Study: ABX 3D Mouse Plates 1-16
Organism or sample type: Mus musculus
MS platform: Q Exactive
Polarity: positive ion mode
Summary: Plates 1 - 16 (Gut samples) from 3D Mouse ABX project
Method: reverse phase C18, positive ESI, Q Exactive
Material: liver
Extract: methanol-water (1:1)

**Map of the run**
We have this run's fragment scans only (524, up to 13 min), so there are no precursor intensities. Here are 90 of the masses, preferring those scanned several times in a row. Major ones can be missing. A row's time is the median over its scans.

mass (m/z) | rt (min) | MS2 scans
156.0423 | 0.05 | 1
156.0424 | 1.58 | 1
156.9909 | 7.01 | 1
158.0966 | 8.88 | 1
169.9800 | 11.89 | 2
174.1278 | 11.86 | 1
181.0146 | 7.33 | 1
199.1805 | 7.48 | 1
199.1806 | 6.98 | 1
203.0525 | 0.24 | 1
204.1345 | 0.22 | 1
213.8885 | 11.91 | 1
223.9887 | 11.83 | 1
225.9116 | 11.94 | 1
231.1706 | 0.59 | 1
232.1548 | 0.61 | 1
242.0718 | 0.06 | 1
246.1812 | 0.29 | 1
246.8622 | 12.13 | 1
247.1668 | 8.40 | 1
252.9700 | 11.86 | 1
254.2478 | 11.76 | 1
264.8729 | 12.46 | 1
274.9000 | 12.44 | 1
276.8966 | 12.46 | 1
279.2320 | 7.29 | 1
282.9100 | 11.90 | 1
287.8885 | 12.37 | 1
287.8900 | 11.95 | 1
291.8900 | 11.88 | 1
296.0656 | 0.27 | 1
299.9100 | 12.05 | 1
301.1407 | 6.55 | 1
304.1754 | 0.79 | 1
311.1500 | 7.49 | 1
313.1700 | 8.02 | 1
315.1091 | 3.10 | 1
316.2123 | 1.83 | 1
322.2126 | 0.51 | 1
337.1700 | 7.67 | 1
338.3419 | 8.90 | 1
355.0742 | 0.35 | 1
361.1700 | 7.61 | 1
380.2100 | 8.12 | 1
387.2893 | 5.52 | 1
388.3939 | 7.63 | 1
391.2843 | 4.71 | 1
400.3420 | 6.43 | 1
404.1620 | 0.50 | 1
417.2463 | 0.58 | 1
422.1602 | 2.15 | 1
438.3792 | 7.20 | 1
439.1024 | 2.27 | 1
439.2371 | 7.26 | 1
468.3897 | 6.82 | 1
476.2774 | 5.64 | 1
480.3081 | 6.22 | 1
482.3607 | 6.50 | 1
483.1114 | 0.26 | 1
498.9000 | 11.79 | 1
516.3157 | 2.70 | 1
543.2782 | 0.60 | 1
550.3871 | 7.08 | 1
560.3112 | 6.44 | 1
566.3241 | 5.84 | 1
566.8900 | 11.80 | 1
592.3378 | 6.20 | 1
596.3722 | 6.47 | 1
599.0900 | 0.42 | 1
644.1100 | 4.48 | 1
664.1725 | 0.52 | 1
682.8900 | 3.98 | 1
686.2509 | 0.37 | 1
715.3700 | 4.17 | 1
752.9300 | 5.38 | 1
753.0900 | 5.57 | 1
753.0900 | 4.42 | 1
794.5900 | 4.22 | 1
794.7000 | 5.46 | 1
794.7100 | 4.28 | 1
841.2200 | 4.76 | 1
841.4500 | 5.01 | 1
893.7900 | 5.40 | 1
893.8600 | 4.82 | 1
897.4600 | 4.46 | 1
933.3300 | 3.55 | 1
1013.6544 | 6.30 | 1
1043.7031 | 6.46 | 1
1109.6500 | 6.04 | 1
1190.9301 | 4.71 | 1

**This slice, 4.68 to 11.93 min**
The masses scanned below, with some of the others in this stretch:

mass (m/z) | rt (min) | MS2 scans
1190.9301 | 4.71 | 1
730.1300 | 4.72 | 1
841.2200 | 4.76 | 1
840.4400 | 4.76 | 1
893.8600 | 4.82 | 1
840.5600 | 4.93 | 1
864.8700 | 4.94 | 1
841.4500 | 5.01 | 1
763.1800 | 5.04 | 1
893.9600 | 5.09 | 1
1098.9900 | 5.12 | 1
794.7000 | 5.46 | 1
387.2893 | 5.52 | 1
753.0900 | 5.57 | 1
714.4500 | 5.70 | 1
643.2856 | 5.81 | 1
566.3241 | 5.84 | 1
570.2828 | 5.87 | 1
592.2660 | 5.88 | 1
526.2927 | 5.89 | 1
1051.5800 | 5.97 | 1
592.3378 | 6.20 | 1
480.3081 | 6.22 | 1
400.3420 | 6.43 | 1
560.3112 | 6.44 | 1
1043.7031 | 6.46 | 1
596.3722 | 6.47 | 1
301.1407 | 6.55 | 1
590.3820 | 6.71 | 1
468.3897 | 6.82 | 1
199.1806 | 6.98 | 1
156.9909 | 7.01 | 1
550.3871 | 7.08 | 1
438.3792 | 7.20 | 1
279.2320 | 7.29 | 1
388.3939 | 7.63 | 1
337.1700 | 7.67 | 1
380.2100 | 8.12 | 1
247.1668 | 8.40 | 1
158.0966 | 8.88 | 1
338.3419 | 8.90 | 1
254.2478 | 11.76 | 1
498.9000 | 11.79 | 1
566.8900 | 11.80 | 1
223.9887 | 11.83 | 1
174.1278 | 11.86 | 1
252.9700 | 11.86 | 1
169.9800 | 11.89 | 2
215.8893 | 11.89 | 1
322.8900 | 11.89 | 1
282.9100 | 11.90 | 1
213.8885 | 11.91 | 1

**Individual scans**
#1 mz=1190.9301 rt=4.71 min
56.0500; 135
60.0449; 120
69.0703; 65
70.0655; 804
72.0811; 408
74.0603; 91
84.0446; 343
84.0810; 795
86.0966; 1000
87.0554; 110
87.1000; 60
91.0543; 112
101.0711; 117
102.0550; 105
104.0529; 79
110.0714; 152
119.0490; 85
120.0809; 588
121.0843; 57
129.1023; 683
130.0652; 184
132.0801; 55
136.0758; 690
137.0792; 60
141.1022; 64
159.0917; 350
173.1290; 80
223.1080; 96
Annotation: By mass alone: 173.1290 C8H17N2O2+, 159.0917 C10H11N2+, 141.1022 C7H13N2O+, 136.0758 C8H10NO+, 130.0652 C9H8N+, 129.1023 C6H13N2O+, 120.0809 C8H10N+, 110.0714 C5H8N3+, 102.0550 C4H8NO2+, 101.0711 C4H9N2O+, 91.0543 C7H7+, 87.0554 C3H7N2O+, 86.0966 C5H12N+, 84.0810 C5H10N+, 84.0446 C4H6NO+, 74.0603 C3H8NO+, 72.0811 C4H10N+, 70.0655 C4H8N+, 69.0703 C5H9+, 60.0449 C2H6NO+, 56.0500 C3H6N+. Possible markers: 159.0917 (tryptophan immonium), 136.0758 (tyrosine immonium), 130.0652 (indole methylene). Formula: undetermined. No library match.

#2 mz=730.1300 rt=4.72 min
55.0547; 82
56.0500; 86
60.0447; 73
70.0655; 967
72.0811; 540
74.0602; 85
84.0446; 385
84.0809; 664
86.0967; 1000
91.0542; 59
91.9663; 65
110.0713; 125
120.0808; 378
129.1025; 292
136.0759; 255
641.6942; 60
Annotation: By mass alone: 136.0759 C8H10NO+, 129.1025 C6H13N2O+, 120.0808 C8H10N+, 110.0713 C5H8N3+, 91.0542 C7H7+, 86.0967 C5H12N+, 84.0809 C5H10N+, 84.0446 C4H6NO+, 74.0602 C3H8NO+, 72.0811 C4H10N+, 70.0655 C4H8N+, 60.0447 C2H6NO+, 56.0500 C3H6N+, 55.0547 C4H7+. Possible markers: 136.0759 (tyrosine immonium), 120.0808 (phenylalanine immonium), 86.0967 (leucine or isoleucine immonium). Formula candidates: C19H33N5O23P+, score 0.27. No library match.

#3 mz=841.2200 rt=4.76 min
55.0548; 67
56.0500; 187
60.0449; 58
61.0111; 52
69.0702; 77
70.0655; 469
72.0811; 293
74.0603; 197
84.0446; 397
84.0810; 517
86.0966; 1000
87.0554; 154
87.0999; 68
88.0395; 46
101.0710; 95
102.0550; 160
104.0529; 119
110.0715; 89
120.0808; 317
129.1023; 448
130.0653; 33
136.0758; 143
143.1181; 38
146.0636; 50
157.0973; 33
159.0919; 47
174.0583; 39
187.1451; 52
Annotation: By mass alone: 136.0758 C8H10NO+, 129.1023 C6H13N2O+, 120.0808 C8H10N+, 110.0715 C5H8N3+, 102.0550 C4H8NO2+, 101.0710 C4H9N2O+, 87.0554 C3H7N2O+, 86.0966 C5H12N+, 84.0810 C5H10N+, 84.0446 C4H6NO+, 74.0603 C3H8NO+, 72.0811 C4H10N+, 70.0655 C4H8N+, 69.0702 C5H9+, 60.0449 C2H6NO+, 56.0500 C3H6N+, 55.0548 C4H7+. Possible markers: 120.0808 (phenylalanine immonium), 86.0966 (leucine or isoleucine immonium), 84.0810 (lysine or pipecolate immonium). Formula: undetermined. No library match.

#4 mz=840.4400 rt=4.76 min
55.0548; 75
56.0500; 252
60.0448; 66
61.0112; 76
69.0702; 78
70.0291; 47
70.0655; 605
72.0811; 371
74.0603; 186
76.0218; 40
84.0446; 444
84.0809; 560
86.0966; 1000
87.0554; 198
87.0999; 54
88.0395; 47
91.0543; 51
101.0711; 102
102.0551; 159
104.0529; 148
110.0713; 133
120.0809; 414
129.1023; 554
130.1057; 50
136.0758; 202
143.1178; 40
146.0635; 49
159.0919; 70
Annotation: By mass alone: 159.0919 C10H11N2+, 136.0758 C8H10NO+, 129.1023 C6H13N2O+, 120.0809 C8H10N+, 110.0713 C5H8N3+, 102.0551 C4H8NO2+, 101.0711 C4H9N2O+, 91.0543 C7H7+, 87.0554 C3H7N2O+, 86.0966 C5H12N+, 84.0809 C5H10N+, 84.0446 C4H6NO+, 74.0603 C3H8NO+, 72.0811 C4H10N+, 70.0655 C4H8N+, 69.0702 C5H9+, 60.0448 C2H6NO+, 56.0500 C3H6N+, 55.0548 C4H7+. Possible markers: 136.0758 (tyrosine immonium), 120.0809 (phenylalanine immonium), 86.0966 (leucine or isoleucine immonium). Formula: undetermined. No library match.

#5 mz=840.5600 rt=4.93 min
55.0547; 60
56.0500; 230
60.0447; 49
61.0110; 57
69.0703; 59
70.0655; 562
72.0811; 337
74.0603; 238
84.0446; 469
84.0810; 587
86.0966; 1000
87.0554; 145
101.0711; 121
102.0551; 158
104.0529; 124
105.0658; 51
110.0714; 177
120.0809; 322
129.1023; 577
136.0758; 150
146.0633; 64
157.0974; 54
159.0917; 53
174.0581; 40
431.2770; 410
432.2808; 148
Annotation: By mass alone: 159.0917 C10H11N2+, 157.0974 C7H13N2O2+, 136.0758 C8H10NO+, 129.1023 C6H13N2O+, 120.0809 C8H10N+, 110.0714 C5H8N3+, 105.0658 C3H9N2O2+, 102.0551 C4H8NO2+, 101.0711 C4H9N2O+, 87.0554 C3H7N2O+, 86.0966 C5H12N+, 84.0810 C5H10N+, 84.0446 C4H6NO+, 74.0603 C3H8NO+, 72.0811 C4H10N+, 70.0655 C4H8N+, 69.0703 C5H9+, 56.0500 C3H6N+, 55.0547 C4H7+. Possible markers: 120.0809 (phenylalanine immonium), 110.0714 (histidine immonium), 86.0966 (leucine or isoleucine immonium). Formula: undetermined. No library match.

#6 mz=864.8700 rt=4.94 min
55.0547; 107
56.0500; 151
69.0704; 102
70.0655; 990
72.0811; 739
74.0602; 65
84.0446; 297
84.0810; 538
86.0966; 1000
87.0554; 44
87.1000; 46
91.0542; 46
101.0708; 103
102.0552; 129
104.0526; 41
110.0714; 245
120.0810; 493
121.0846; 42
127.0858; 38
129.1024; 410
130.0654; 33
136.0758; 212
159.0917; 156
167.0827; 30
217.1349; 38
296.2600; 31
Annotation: By mass alone: 159.0917 C10H11N2+, 136.0758 C8H10NO+, 129.1024 C6H13N2O+, 120.0810 C8H10N+, 110.0714 C5H8N3+, 102.0552 C4H8NO2+, 101.0708 C4H9N2O+, 86.0966 C5H12N+, 84.0810 C5H10N+, 84.0446 C4H6NO+, 74.0602 C3H8NO+, 72.0811 C4H10N+, 70.0655 C4H8N+, 69.0704 C5H9+, 56.0500 C3H6N+, 55.0547 C4H7+. Possible markers: 159.0917 (tryptophan immonium), 136.0758 (tyrosine immonium), 120.0810 (phenylalanine immonium). Formula: undetermined. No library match.

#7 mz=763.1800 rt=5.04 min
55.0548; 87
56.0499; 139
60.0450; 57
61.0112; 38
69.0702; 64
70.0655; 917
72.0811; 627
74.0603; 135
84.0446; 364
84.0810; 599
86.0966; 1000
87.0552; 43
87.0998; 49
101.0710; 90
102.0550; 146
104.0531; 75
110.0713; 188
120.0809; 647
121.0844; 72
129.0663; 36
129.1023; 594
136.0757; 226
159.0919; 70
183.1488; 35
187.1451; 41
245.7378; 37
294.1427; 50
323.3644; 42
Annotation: By mass alone: 159.0919 C10H11N2+, 136.0757 C8H10NO+, 129.1023 C6H13N2O+, 120.0809 C8H10N+, 110.0713 C5H8N3+, 102.0550 C4H8NO2+, 101.0710 C4H9N2O+, 86.0966 C5H12N+, 84.0810 C5H10N+, 84.0446 C4H6NO+, 74.0603 C3H8NO+, 72.0811 C4H10N+, 70.0655 C4H8N+, 69.0702 C5H9+, 60.0450 C2H6NO+, 56.0499 C3H6N+, 55.0548 C4H7+. Possible markers: 136.0757 (tyrosine immonium), 120.0809 (phenylalanine immonium), 110.0713 (histidine immonium). Formula: undetermined. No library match.

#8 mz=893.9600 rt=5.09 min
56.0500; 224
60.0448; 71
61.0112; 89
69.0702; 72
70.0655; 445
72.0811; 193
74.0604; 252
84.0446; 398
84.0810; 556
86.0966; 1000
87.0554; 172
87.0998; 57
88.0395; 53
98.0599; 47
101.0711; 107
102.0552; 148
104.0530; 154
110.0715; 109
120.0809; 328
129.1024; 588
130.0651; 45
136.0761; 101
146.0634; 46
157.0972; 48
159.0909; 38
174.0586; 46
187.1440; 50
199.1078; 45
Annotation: By mass alone: 136.0761 C8H10NO+, 129.1024 C6H13N2O+, 120.0809 C8H10N+, 110.0715 C5H8N3+, 102.0552 C4H8NO2+, 101.0711 C4H9N2O+, 88.0395 C3H6NO2+, 87.0554 C3H7N2O+, 86.0966 C5H12N+, 84.0810 C5H10N+, 84.0446 C4H6NO+, 74.0604 C3H8NO+, 72.0811 C4H10N+, 70.0655 C4H8N+, 69.0702 C5H9+, 60.0448 C2H6NO+, 56.0500 C3H6N+. Possible markers: 120.0809 (phenylalanine immonium), 86.0966 (leucine or isoleucine immonium), 84.0810 (lysine or pipecolate immonium). Formula: undetermined. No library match.

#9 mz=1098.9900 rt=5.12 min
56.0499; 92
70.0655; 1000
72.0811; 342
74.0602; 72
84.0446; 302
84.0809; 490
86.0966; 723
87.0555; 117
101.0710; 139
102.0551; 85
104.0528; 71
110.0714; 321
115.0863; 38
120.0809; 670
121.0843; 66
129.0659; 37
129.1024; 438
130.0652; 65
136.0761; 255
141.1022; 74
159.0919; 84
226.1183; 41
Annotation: By mass alone: 159.0919 C10H11N2+, 141.1022 C7H13N2O+, 136.0761 C8H10NO+, 130.0652 C9H8N+, 129.1024 C6H13N2O+, 120.0809 C8H10N+, 110.0714 C5H8N3+, 102.0551 C4H8NO2+, 101.0710 C4H9N2O+, 87.0555 C3H7N2O+, 86.0966 C5H12N+, 84.0809 C5H10N+, 84.0446 C4H6NO+, 74.0602 C3H8NO+, 72.0811 C4H10N+, 70.0655 C4H8N+, 56.0499 C3H6N+. Possible markers: 136.0761 (tyrosine immonium), 120.0809 (phenylalanine immonium), 110.0714 (histidine immonium). Formula: undetermined. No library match.

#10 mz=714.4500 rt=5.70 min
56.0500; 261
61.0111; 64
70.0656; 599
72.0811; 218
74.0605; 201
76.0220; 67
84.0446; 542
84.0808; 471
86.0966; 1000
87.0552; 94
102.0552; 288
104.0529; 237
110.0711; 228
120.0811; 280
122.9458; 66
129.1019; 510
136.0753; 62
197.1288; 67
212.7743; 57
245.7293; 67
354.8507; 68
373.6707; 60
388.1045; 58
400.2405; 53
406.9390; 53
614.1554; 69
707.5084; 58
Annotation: By mass alone: 120.0811 C8H10N+, 110.0711 C5H8N3+, 102.0552 C4H8NO2+, 87.0552 C3H7N2O+, 86.0966 C5H12N+, 84.0808 C5H10N+, 84.0446 C4H6NO+, 74.0605 C3H8NO+, 72.0811 C4H10N+, 70.0656 C4H8N+, 56.0500 C3H6N+. Possible markers: 120.0811 (phenylalanine immonium), 110.0711 (histidine immonium), 86.0966 (leucine or isoleucine immonium). Formula: undetermined. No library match.

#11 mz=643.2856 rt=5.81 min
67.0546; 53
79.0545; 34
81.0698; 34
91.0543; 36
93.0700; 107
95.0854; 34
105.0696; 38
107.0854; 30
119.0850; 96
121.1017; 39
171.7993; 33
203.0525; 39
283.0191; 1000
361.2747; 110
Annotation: Probably LPI 20:4, C29H49O12P, as [M+Na]+.
Peak formulas, by exact mass: 67.0546 C5H7+; 93.0700 C7H9+; 119.0850 C9H11+; 283.0191 C6H13NaO9P+; 361.2747 C23H37O3+

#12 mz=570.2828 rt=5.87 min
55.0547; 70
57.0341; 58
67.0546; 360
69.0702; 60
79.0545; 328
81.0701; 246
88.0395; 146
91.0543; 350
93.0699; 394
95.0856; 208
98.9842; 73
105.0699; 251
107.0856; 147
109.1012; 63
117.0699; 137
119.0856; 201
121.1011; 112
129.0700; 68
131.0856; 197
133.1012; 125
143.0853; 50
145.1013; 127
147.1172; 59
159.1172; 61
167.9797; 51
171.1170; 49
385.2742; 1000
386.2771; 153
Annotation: Level 3: C28H44NO9P | [M+H]+ | LPS 22:6 or isomer.
Peak formulas, by exact mass: 91.0543 C7H7+; 93.0699 C7H9+; 95.0856 C7H11+; 98.9842 H4O4P+; 105.0699 C8H9+; 107.0856 C8H11+; 109.1012 C8H13+; 117.0699 C9H9+; 119.0856 C9H11+; 121.1011 C9H13+; 129.0700 C10H9+; 131.0856 C10H11+; 133.1012 C10H13+; 143.0853 C11H11+; 145.1013 C11H13+; 147.1172 C11H15+; 159.1172 C12H15+; 171.1170 C13H15+; 385.2742 C25H37O3+

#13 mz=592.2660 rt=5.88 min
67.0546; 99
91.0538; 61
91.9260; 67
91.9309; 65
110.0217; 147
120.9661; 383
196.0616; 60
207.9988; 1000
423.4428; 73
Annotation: Comes out with scan 12, and together they fit one molecule, C28H44NO9P, as [M+H]+ there and [M+Na]+ here. Tentatively the lipid LPS 22:6 (C28H44NO9P, [M+Na]+).
Peak formulas, by exact mass: 67.0546 C5H7+; 91.0538 C7H7+; 110.0217 C3H5NNaO2+; 196.0616 C9H10NO4+; 207.9988 C3H8NNaO6P+

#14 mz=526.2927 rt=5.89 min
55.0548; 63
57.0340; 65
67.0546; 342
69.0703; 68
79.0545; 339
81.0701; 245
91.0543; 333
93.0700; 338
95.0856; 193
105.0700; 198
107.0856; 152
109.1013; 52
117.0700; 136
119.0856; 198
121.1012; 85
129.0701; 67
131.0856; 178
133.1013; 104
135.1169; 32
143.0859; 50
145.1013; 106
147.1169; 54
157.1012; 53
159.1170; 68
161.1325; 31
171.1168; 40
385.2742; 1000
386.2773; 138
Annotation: lysophosphatidylethanolamine; LPE 22:6; C27H44NO7P; [M+H]+.
Peak formulas, by exact mass: 55.0548 C4H7+; 57.0340 C3H5O+; 67.0546 C5H7+; 69.0703 C5H9+; 79.0545 C6H7+; 81.0701 C6H9+; 91.0543 C7H7+; 93.0700 C7H9+; 95.0856 C7H11+; 105.0700 C8H9+; 107.0856 C8H11+; 109.1013 C8H13+; 117.0700 C9H9+; 119.0856 C9H11+; 121.1012 C9H13+; 129.0701 C10H9+; 131.0856 C10H11+; 133.1013 C10H13+; 143.0859 C11H11+; 145.1013 C11H13+; 147.1169 C11H15+; 157.1012 C12H13+; 159.1170 C12H15+; 171.1168 C13H15+; 385.2742 C25H37O3+

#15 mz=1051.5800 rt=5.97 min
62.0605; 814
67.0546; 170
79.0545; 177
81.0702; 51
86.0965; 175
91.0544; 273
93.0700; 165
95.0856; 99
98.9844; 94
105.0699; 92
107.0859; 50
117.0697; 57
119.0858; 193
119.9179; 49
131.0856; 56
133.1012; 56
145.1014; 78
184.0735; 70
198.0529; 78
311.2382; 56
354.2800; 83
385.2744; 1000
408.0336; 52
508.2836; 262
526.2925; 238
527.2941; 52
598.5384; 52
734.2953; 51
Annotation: Elutes with scan 14, and together they fit one molecule, C27H44NO7P, as [M+H]+ there and [2M+H]+ here. The ion is then C54H89N2O14P2+.
Peak formulas, by exact mass: 62.0605 C2H8NO+; 67.0546 C5H7+; 79.0545 C6H7+; 81.0702 C6H9+; 86.0965 C5H12N+; 91.0544 C7H7+; 93.0700 C7H9+; 95.0856 C7H11+; 98.9844 H4O4P+; 105.0699 C8H9+; 107.0859 C8H11+; 117.0697 C9H9+; 119.0858 C9H11+; 131.0856 C10H11+; 133.1012 C10H13+; 145.1014 C11H13+; 184.0735 C5H15NO4P+; 198.0529 C5H13NO5P+; 354.2800 C24H36NO+

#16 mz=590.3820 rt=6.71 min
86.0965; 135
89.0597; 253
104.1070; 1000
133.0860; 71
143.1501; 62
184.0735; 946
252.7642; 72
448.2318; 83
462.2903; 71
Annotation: Ion C30H57NO8P+, likely [M+H]+ of C30H56NO8P; structure open. Likely class: Glycerophospholipids.
Peak formulas, by exact mass: 86.0965 C5H12N+; 104.1070 C5H14NO+; 184.0735 C5H15NO4P+

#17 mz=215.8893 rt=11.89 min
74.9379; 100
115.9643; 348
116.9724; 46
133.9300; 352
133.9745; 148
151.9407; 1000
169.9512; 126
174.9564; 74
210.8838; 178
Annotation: Likely inorganic or metal-containing ion.

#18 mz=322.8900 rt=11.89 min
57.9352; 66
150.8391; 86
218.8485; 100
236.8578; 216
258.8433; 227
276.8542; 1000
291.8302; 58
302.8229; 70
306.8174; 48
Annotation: Likely inorganic or metal-containing ion.

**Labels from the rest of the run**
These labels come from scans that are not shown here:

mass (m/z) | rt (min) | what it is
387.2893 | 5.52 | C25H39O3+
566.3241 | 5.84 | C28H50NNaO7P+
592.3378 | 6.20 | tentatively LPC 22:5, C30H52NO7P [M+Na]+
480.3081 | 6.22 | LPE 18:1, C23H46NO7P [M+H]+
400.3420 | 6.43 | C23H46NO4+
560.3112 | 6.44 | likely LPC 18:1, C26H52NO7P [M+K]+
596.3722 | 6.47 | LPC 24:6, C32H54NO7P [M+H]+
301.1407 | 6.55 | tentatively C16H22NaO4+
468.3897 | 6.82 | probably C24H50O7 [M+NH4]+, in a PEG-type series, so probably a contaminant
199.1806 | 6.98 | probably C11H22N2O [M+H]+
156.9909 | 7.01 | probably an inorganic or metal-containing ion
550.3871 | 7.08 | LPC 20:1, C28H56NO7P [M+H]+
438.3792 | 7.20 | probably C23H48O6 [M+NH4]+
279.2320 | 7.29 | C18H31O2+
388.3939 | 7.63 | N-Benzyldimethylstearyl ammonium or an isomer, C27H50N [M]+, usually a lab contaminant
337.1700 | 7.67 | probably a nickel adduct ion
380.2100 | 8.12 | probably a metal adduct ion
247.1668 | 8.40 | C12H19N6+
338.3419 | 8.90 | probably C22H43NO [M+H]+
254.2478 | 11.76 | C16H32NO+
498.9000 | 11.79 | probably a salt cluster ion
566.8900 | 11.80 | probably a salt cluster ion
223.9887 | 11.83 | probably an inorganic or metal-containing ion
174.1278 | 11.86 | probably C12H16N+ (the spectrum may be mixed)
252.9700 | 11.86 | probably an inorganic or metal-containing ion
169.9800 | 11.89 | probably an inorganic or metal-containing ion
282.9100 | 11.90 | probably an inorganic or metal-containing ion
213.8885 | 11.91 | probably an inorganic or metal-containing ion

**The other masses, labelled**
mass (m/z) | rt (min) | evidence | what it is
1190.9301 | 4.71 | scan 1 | no label
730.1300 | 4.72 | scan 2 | no label
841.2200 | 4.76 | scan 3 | no label
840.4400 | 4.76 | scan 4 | no label
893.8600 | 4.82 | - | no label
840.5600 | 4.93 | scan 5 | no label
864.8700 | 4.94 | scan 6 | no label
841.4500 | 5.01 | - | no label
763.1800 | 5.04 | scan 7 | no label
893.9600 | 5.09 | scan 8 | no label
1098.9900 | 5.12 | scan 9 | no label
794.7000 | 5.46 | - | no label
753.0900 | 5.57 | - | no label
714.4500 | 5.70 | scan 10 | no label
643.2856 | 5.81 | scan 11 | likely LPI 20:4, C29H49O12P [M+Na]+
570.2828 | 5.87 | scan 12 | tentatively LPS 22:6 or an isomer, C28H44NO9P [M+H]+
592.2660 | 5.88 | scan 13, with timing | probably [M+Na]+ of the molecule that gives 570.2828 (tentatively LPS 22:6 or an isomer)
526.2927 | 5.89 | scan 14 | LPE 22:6, C27H44NO7P [M+H]+
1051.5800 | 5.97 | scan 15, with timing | probably [2M+H]+ of the molecule that gives 526.2927 (LPE 22:6)
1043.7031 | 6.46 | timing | probably [2M+H]+ of the molecule that gives 560.3112 (likely LPC 18:1)
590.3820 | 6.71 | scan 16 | probably C30H56NO8P [M+H]+
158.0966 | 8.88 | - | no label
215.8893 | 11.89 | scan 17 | probably an inorganic or metal-containing ion
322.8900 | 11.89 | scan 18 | probably an inorganic or metal-containing ion

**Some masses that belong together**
- At 5.87 min, 2 masses probably come from one molecule, tentatively LPS 22:6 or an isomer (C28H44NO9P): 570.2828 [M+H]+ and 592.2660 [M+Na]+.
- At 5.89 min, 2 masses probably come from one molecule, LPE 22:6 (C27H44NO7P): 526.2927 [M+H]+ and 1051.5800 [2M+H]+.
- At 6.44 min, 2 masses probably come from one molecule, likely LPC 18:1 (C26H52NO7P): 560.3112 [M+K]+ and 1043.7031 [2M+H]+.